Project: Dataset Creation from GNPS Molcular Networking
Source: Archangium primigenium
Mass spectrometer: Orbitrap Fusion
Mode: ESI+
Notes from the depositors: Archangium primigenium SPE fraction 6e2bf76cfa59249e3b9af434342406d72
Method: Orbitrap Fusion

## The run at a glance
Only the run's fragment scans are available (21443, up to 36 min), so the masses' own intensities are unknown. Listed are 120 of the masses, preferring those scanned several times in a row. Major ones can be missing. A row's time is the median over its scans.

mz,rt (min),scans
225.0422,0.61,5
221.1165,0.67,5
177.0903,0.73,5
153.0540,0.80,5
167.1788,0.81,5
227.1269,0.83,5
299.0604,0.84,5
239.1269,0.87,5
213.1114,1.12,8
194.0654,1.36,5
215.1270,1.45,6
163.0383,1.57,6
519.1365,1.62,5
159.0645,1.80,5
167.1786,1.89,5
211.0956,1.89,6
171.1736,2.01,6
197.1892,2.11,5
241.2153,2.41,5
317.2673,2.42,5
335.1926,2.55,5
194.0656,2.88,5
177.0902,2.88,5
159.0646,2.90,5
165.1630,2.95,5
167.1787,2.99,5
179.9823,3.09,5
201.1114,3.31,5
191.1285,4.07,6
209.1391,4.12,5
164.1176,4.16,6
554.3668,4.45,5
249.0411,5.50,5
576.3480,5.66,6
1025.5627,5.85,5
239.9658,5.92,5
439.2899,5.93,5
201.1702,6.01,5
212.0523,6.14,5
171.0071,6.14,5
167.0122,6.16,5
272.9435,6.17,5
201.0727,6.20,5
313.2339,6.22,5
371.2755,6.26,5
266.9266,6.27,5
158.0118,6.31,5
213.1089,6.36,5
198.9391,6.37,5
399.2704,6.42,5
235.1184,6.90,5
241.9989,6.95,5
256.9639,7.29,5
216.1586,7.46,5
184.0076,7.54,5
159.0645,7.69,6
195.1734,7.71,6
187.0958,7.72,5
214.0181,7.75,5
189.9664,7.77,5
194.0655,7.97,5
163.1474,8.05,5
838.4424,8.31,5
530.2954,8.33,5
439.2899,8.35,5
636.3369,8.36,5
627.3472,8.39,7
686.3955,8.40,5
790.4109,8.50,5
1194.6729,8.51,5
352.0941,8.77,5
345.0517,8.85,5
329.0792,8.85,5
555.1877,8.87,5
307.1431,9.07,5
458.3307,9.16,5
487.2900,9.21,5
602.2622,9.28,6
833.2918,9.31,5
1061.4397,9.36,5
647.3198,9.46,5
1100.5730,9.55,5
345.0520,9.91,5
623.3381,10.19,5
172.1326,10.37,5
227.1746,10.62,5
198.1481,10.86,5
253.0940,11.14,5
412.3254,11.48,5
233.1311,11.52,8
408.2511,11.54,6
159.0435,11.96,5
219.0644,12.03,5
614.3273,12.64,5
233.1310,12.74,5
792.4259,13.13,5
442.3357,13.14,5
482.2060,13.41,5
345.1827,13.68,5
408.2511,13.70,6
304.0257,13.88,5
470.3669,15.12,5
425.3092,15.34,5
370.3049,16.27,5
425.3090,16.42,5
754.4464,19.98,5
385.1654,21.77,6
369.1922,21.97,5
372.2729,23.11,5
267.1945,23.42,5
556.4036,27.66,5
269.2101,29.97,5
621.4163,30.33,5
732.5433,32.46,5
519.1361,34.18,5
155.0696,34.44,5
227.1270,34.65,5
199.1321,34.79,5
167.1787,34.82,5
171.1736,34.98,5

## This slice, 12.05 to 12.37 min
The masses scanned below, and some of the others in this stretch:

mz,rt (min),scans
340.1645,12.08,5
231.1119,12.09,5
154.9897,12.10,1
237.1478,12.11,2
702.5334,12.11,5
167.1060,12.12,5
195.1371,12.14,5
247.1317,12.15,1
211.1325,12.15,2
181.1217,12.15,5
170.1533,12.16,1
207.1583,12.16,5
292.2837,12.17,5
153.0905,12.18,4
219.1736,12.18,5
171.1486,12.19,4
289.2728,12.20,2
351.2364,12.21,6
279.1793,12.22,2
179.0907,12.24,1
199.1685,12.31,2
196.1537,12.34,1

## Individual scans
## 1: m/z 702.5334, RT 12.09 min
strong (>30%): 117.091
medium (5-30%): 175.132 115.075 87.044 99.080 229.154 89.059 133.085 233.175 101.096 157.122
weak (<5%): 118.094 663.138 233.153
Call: Likely formula C35H72O12 ([M+NH4]+, ion C35H76NO12+).
Peaks: 175.132 C9H19O3+; 157.122 C9H17O2+; 133.085 C6H13O3+; 117.091 C6H13O2+; 115.075 C6H11O2+; 101.096 C6H13O+; 99.080 C6H11O+; 89.059 C4H9O2+; 87.044 C4H7O2+

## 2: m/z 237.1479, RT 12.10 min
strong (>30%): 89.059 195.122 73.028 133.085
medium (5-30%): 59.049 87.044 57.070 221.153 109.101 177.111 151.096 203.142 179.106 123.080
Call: Likely formula C14H20O3 ([M+H]+, ion C14H21O3+).
Peaks: 179.106 C11H15O2+ (loss of C3H6O); 123.080 C8H11O+; 109.101 C8H13+; 87.044 C4H7O2+; 73.028 C3H5O2+; 59.049 C3H7O+; 57.070 C4H9+

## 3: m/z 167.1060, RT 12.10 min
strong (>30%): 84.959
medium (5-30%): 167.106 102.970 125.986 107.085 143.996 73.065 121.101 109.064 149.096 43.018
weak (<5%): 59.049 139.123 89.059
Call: Likely formula C10H14O2 ([M+H]+, ion C10H15O2+). Much of the strong signal is not assigned to this ion.

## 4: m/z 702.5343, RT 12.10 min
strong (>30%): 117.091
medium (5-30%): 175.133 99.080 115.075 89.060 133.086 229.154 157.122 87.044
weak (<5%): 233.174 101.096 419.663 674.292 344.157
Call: Likely formula C35H72O12 ([M+NH4]+, ion C35H76NO12+).
Peaks: 233.174 C12H25O4+; 175.133 C9H19O3+; 157.122 C9H17O2+; 133.086 C6H13O3+; 117.091 C6H13O2+; 115.075 C6H11O2+; 99.080 C6H11O+; 89.060 C4H9O2+; 87.044 C4H7O2+

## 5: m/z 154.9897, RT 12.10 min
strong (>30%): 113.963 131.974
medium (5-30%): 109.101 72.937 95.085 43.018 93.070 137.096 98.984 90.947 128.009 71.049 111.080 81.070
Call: Probably not a sample metabolite as such: iron adduct ion, FeC4H7N2O+.

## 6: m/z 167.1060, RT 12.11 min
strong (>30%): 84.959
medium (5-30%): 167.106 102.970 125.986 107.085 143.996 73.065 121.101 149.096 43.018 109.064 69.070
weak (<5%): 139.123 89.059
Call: Likely formula C10H14O2 ([M+H]+, ion C10H15O2+). Much of the strong signal is not assigned to this ion.

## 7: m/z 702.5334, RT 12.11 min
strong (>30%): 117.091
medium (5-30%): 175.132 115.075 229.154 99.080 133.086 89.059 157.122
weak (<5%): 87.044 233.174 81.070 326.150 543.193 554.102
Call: Likely formula C35H72O12 ([M+NH4]+, ion C35H76NO12+). Class: Organooxygen compounds.
Peaks: 175.132 C9H19O3+; 157.122 C9H17O2+; 133.086 C6H13O3+; 117.091 C6H13O2+; 115.075 C6H11O2+; 99.080 C6H11O+; 89.059 C4H9O2+; 87.044 C4H7O2+

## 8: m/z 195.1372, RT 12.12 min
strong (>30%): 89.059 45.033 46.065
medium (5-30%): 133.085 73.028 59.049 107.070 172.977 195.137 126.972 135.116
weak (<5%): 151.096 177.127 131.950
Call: Likely formula C12H18O2 ([M+H]+, ion C12H19O2+).
Peaks: 195.137 C12H19O2+ (precursor); 177.127 C12H17O+ (loss of H2O); 135.116 C10H15+ (loss of C2H4O2); 73.028 C3H5O2+; 59.049 C3H7O+; 45.033 C2H5O+

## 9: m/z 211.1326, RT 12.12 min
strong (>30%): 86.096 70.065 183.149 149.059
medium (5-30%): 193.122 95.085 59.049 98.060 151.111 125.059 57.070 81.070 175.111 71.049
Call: Mass differences fit H2O to 193.122, 2 H2O to 175.111, C2H4O2 to 151.111. By mass alone: 151.111 C10H15O+, 125.059 C7H9O2+, 95.085 C7H11+, 86.096 C5H12N+, 81.070 C6H9+, 71.049 C4H7O+, 59.049 C3H7O+, 57.070 C4H9+. Possible markers: 86.096 (leucine or isoleucine immonium). No confident formula. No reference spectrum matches.

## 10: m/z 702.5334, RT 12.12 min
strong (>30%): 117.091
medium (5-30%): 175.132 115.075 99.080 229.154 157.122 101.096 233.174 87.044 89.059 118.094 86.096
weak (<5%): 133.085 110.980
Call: Likely formula C35H72O12 ([M+NH4]+, ion C35H76NO12+).
Peaks: 233.174 C12H25O4+; 175.132 C9H19O3+; 157.122 C9H17O2+; 133.085 C6H13O3+; 117.091 C6H13O2+; 115.075 C6H11O2+; 101.096 C6H13O+; 99.080 C6H11O+; 89.059 C4H9O2+; 87.044 C4H7O2+

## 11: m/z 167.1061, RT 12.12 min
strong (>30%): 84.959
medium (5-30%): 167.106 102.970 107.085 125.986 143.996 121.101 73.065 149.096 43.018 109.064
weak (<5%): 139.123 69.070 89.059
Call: Likely formula C10H14O2 ([M+H]+, ion C10H15O2+). Much of the strong signal is not assigned to this ion.

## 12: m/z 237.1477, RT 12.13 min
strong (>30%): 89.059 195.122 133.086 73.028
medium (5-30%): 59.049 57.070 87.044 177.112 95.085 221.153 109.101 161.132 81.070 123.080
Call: Likely formula C14H20O3 ([M+H]+, ion C14H21O3+).
Peaks: 161.132 C12H17+ (loss of C2H4O3); 123.080 C8H11O+; 109.101 C8H13+; 95.085 C7H11+; 87.044 C4H7O2+; 81.070 C6H9+; 73.028 C3H5O2+; 59.049 C3H7O+; 57.070 C4H9+

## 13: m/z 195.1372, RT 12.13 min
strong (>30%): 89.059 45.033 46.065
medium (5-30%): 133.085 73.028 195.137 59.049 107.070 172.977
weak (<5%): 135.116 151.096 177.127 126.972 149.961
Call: Likely formula C12H18O2 ([M+H]+, ion C12H19O2+).
Peaks: 195.137 C12H19O2+ (precursor); 177.127 C12H17O+ (loss of H2O); 135.116 C10H15+ (loss of C2H4O2); 73.028 C3H5O2+; 59.049 C3H7O+; 45.033 C2H5O+

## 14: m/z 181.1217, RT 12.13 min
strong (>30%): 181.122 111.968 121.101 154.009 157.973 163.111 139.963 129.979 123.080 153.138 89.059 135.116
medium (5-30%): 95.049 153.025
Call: Likely formula C11H16O2 ([M+H]+, ion C11H17O2+).

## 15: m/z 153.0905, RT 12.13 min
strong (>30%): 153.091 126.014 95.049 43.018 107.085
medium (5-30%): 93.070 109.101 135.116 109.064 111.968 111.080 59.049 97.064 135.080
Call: Likely formula C9H12O2 ([M+H]+, ion C9H13O2+).
Peaks: 153.091 C9H13O2+ (precursor); 135.080 C9H11O+ (loss of H2O); 111.080 C7H11O+ (loss of C2H2O); 109.101 C8H13+ (loss of CO2); 109.064 C7H9O+ (loss of C2H4O); 107.085 C8H11+ (loss of CH2O2); 97.064 C6H9O+ (loss of C3H4O); 95.049 C6H7O+ (loss of C3H6O); 93.070 C7H9+ (loss of C2H4O2); 59.049 C3H7O+ (loss of C6H6O); 43.018 C2H3O+

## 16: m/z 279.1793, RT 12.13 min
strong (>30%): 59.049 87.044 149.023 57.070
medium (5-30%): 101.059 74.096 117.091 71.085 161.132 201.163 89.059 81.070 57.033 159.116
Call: Composition C13H27O6+; not identified further.
Peaks: 161.132 C12H17+; 159.116 C12H15+; 117.091 C6H13O2+; 101.059 C5H9O2+; 89.059 C4H9O2+; 87.044 C4H7O2+; 81.070 C6H9+; 71.085 C5H11+; 59.049 C3H7O+; 57.070 C4H9+; 57.033 C3H5O+

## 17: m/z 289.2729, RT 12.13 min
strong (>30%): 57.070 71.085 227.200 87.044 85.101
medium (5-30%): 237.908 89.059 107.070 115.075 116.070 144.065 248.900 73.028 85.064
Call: Likely formula C17H36O3 ([M+H]+, ion C17H37O3+).
Peaks: 227.200 C14H27O2+; 115.075 C6H11O2+; 107.070 C4H11O3+; 87.044 C4H7O2+; 85.101 C6H13+; 85.064 C5H9O+; 73.028 C3H5O2+; 71.085 C5H11+; 57.070 C4H9+

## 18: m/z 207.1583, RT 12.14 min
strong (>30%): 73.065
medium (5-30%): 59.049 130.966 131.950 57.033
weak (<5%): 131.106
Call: Likely formula C10H22O4 ([M+H]+, ion C10H23O4+).
Peaks: 73.065 C4H9O+; 59.049 C3H7O+; 57.033 C3H5O+
Chance of each structure for C10H22O4 [M+H]+: 0.37 COCC(C)OCC(C)OCC(C)O; 0.07 2-[2-(2-methoxypropoxy)propoxy]propan-1-ol, COC(C)COC(C)COC(C)CO; 0.05 1-[2-(2-methoxypropoxy)propoxy]propan-2-ol, COC(C)COC(C)COCC(C)O; 0.51 something else

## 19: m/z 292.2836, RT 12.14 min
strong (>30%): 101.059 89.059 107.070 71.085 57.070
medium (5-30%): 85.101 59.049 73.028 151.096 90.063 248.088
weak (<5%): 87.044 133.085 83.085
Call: Likely formula C16H34O3 ([M+NH4]+, ion C16H38NO3+).
Peaks: 107.070 C4H11O3+; 101.059 C5H9O2+; 87.044 C4H7O2+; 85.101 C6H13+; 73.028 C3H5O2+; 71.085 C5H11+; 59.049 C3H7O+; 57.070 C4H9+
Chance of each structure for C16H34O3 [M+NH4]+: 0.10 2-(2-dodecoxyethoxy)ethanol, CCCCCCCCCCCCOCCOCCO; 0.90 something else

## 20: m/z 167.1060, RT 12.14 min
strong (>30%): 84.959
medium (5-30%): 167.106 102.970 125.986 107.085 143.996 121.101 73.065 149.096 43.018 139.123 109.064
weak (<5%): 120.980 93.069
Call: Best ion formula, uncertain: C10H15O2+. Much of the strong signal is not assigned to this ion.

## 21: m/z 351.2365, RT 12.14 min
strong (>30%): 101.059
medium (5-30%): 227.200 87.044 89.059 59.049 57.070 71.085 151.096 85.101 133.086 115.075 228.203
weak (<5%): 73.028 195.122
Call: Likely formula C17H34O7 ([M+H]+, ion C17H35O7+).
Peaks: 227.200 C14H27O2+; 151.096 C6H15O4+; 133.086 C6H13O3+; 115.075 C6H11O2+; 101.059 C5H9O2+; 89.059 C4H9O2+; 87.044 C4H7O2+; 85.101 C6H13+; 71.085 C5H11+; 59.049 C3H7O+; 57.070 C4H9+

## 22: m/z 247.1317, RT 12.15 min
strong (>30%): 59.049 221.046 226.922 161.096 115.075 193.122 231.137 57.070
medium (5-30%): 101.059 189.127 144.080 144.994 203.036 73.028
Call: Best ion formula, uncertain: C15H19O3+.
Peaks: 193.122 C12H17O2+ (loss of C3H2O); 189.127 C13H17O+ (loss of C2H2O2); 161.096 C11H13O+ (loss of C4H6O2); 115.075 C6H11O2+; 101.059 C5H9O2+; 73.028 C3H5O2+; 59.049 C3H7O+; 57.070 C4H9+

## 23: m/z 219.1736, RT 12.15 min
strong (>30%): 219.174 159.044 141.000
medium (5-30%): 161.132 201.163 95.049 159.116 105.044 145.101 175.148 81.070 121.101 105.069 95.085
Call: Composition C15H23O+; not identified further.
Peaks: 219.174 C15H23O+ (precursor); 201.163 C15H21+ (loss of H2O); 175.148 C13H19+ (loss of C2H4O); 161.132 C12H17+ (loss of C3H6O); 159.116 C12H15+ (loss of C3H8O); 145.101 C11H13+ (loss of C4H10O); 121.101 C9H13+ (loss of C6H10O); 105.069 C8H9+; 95.085 C7H11+; 95.049 C6H7O+; 81.070 C6H9+

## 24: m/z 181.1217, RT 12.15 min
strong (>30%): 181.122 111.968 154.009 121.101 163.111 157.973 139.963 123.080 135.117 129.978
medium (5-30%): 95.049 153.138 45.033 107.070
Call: Likely formula C11H16O2 ([M+H]+, ion C11H17O2+).

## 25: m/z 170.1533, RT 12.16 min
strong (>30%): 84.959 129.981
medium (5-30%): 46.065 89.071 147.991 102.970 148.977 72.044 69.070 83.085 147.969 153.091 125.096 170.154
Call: Composition C10H20NO+; not identified further. Much of the strong signal is not assigned to this ion.

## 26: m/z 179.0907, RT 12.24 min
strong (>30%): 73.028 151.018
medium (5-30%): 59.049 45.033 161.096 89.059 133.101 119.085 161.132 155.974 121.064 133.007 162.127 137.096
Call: Likely formula C7H14O5 ([M+H]+, ion C7H15O5+).
Peaks: 89.059 C4H9O2+ (loss of C3H6O3); 73.028 C3H5O2+; 59.049 C3H7O+; 45.033 C2H5O+

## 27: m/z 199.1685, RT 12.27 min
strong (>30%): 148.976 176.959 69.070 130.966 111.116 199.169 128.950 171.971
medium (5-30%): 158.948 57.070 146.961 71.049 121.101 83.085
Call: Likely formula C12H22O2 ([M+H]+, ion C12H23O2+). Much of the strong signal is not assigned to this ion.

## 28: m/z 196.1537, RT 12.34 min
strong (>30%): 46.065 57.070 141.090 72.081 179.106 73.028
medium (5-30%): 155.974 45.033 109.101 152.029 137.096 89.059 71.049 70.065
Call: Best ion formula, uncertain: C8H22NO4+. This spectrum alone may not be enough to confirm it.
Peaks: 89.059 C4H9O2+; 73.028 C3H5O2+; 71.049 C4H7O+; 57.070 C4H9+; 45.033 C2H5O+

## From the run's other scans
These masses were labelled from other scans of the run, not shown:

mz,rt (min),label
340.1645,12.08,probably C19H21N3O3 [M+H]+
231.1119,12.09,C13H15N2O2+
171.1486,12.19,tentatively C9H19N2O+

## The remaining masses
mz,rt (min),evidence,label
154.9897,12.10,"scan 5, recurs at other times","probably an iron adduct ion (perhaps background, or a peak's tail)"
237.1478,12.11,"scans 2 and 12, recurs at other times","probably C14H20O3 [M+H]+ (perhaps background, or a peak's tail)"
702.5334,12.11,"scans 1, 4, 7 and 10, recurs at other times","probably C35H72O12 [M+NH4]+ (perhaps background, or a peak's tail)"
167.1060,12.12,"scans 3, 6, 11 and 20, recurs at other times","probably C10H14O2 [M+H]+ (the spectrum may be mixed) (perhaps background, or a peak's tail)"
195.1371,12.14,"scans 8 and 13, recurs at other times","probably C12H18O2 [M+H]+ (perhaps background, or a peak's tail)"
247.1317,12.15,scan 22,tentatively C15H19O3+
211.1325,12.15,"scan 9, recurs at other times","unlabelled (perhaps background, or a peak's tail)"
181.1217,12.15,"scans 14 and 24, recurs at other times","probably C11H16O2 [M+H]+ (perhaps background, or a peak's tail)"
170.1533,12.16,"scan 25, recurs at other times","probably C10H20NO+ (the spectrum may be mixed) (perhaps background, or a peak's tail)"
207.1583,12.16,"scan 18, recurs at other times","probably C10H22O4 [M+H]+ (perhaps background, or a peak's tail)"
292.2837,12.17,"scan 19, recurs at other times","probably C16H34O3 [M+NH4]+ (perhaps background, or a peak's tail)"
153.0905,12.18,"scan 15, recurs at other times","probably C9H12O2 [M+H]+ (perhaps background, or a peak's tail)"
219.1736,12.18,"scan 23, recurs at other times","C15H23O+ (perhaps background, or a peak's tail)"
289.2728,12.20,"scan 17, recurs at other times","probably C17H36O3 [M+H]+ (perhaps background, or a peak's tail)"
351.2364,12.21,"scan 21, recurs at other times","probably C17H34O7 [M+H]+ (perhaps background, or a peak's tail)"
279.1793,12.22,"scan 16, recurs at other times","C13H27O6+ (perhaps background, or a peak's tail)"
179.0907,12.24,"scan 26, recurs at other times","probably C7H14O5 [M+H]+ (perhaps background, or a peak's tail)"
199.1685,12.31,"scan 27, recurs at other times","probably C12H22O2 [M+H]+ (the spectrum may be mixed) (perhaps background, or a peak's tail)"
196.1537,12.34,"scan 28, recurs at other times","tentatively C8H22NO4+ (perhaps background, or a peak's tail)"